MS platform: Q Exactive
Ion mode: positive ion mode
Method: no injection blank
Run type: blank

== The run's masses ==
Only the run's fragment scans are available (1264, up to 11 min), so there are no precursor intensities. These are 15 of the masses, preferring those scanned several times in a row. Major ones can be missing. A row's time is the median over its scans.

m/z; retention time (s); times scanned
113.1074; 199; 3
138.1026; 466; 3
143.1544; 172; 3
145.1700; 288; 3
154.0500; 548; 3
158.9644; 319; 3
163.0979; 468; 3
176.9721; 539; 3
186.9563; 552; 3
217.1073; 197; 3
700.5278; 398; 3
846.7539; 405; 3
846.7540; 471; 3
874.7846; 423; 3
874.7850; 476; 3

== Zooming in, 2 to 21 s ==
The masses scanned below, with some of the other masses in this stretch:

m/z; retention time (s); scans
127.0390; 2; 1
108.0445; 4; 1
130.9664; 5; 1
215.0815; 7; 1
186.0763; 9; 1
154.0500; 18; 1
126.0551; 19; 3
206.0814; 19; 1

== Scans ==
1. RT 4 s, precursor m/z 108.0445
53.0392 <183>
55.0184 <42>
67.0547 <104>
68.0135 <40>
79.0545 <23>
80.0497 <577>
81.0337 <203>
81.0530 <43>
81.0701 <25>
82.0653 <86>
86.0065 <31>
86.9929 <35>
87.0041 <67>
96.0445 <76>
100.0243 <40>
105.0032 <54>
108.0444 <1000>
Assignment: Ion formula C6H6NO+; adduct and structure open.
Possible structures (probability): 3-amino-4-hydroxycyclohexa-2,5-dien-1-one, NC1=CC(=O)C=CC1O as [M+H-H2O]+, p=0.18 | Pyridine-3-carbaldehyde, O=Cc1cccnc1 as [M+H]+, p=0.05 | something else, p=0.77
Annotated peaks: 108.0444: C6H6NO+ (precursor) | 81.0337: C5H5O+ | 80.0497: C5H6N+ | 68.0135: C3H2NO+ | 55.0184: C3H3O+ | 53.0392: C4H5+

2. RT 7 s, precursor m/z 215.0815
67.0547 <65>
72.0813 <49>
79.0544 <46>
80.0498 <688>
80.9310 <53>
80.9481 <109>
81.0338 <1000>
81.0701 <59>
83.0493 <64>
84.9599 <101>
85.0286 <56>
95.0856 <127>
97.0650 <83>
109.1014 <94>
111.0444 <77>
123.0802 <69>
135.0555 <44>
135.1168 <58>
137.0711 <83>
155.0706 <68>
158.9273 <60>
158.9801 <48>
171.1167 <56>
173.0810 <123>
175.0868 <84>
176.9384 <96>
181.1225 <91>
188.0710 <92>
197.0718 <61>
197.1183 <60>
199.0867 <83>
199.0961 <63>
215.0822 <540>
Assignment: Ion formula probably C12H11N2O2+.
Annotated peaks: 215.0822: C12H11N2O2+ (precursor) | 197.0718: C12H9N2O+ | 188.0710: C11H10NO2+ | 135.0555: C7H7N2O+ | 111.0444: C6H7O2+ | 85.0286: C4H5O2+ | 83.0493: C5H7O+ | 81.0338: C5H5O+ | 80.0498: C5H6N+ | 79.0544: C6H7+ | 67.0547: C5H7+

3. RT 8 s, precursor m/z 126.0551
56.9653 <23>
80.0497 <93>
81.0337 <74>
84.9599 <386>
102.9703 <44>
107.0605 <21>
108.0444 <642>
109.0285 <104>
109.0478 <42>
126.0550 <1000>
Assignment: C6H8NO2+; most likely C6H7NO2 as [M+H]+. No structure assigned.
Possible structures for C6H7NO2 [M+H]+ (probability): 4-aminobenzene-1,3-diol, Nc1ccc(O)cc1O, p=0.11 | 4-Aminocatechol, Nc1ccc(O)c(O)c1, p=0.11 | 3-aminobenzene-1,2-diol, Nc1cccc(O)c1O, p=0.07 | 2-aminobenzene-1,3-diol, Nc1c(O)cccc1O, p=0.05 | aminohydroquinone, Nc1cc(O)ccc1O, p=0.04 | something else, p=0.62
Annotated peaks: 126.0550: C6H8NO2+ (precursor) | 109.0285: C6H5O2+ | 108.0444: C6H6NO+ | 81.0337: C5H5O+ | 80.0497: C5H6N+

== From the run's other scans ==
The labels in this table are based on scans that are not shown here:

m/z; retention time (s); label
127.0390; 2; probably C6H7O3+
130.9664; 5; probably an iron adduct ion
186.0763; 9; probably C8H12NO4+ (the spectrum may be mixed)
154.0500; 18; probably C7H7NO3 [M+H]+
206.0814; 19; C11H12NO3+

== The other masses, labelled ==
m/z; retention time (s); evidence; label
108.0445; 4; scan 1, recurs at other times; C6H6NO+ (perhaps background, or a peak's tail)
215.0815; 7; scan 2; tentatively C12H11N2O2+
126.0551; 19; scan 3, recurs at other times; probably C6H7NO2 [M+H]+ (perhaps background, or a peak's tail)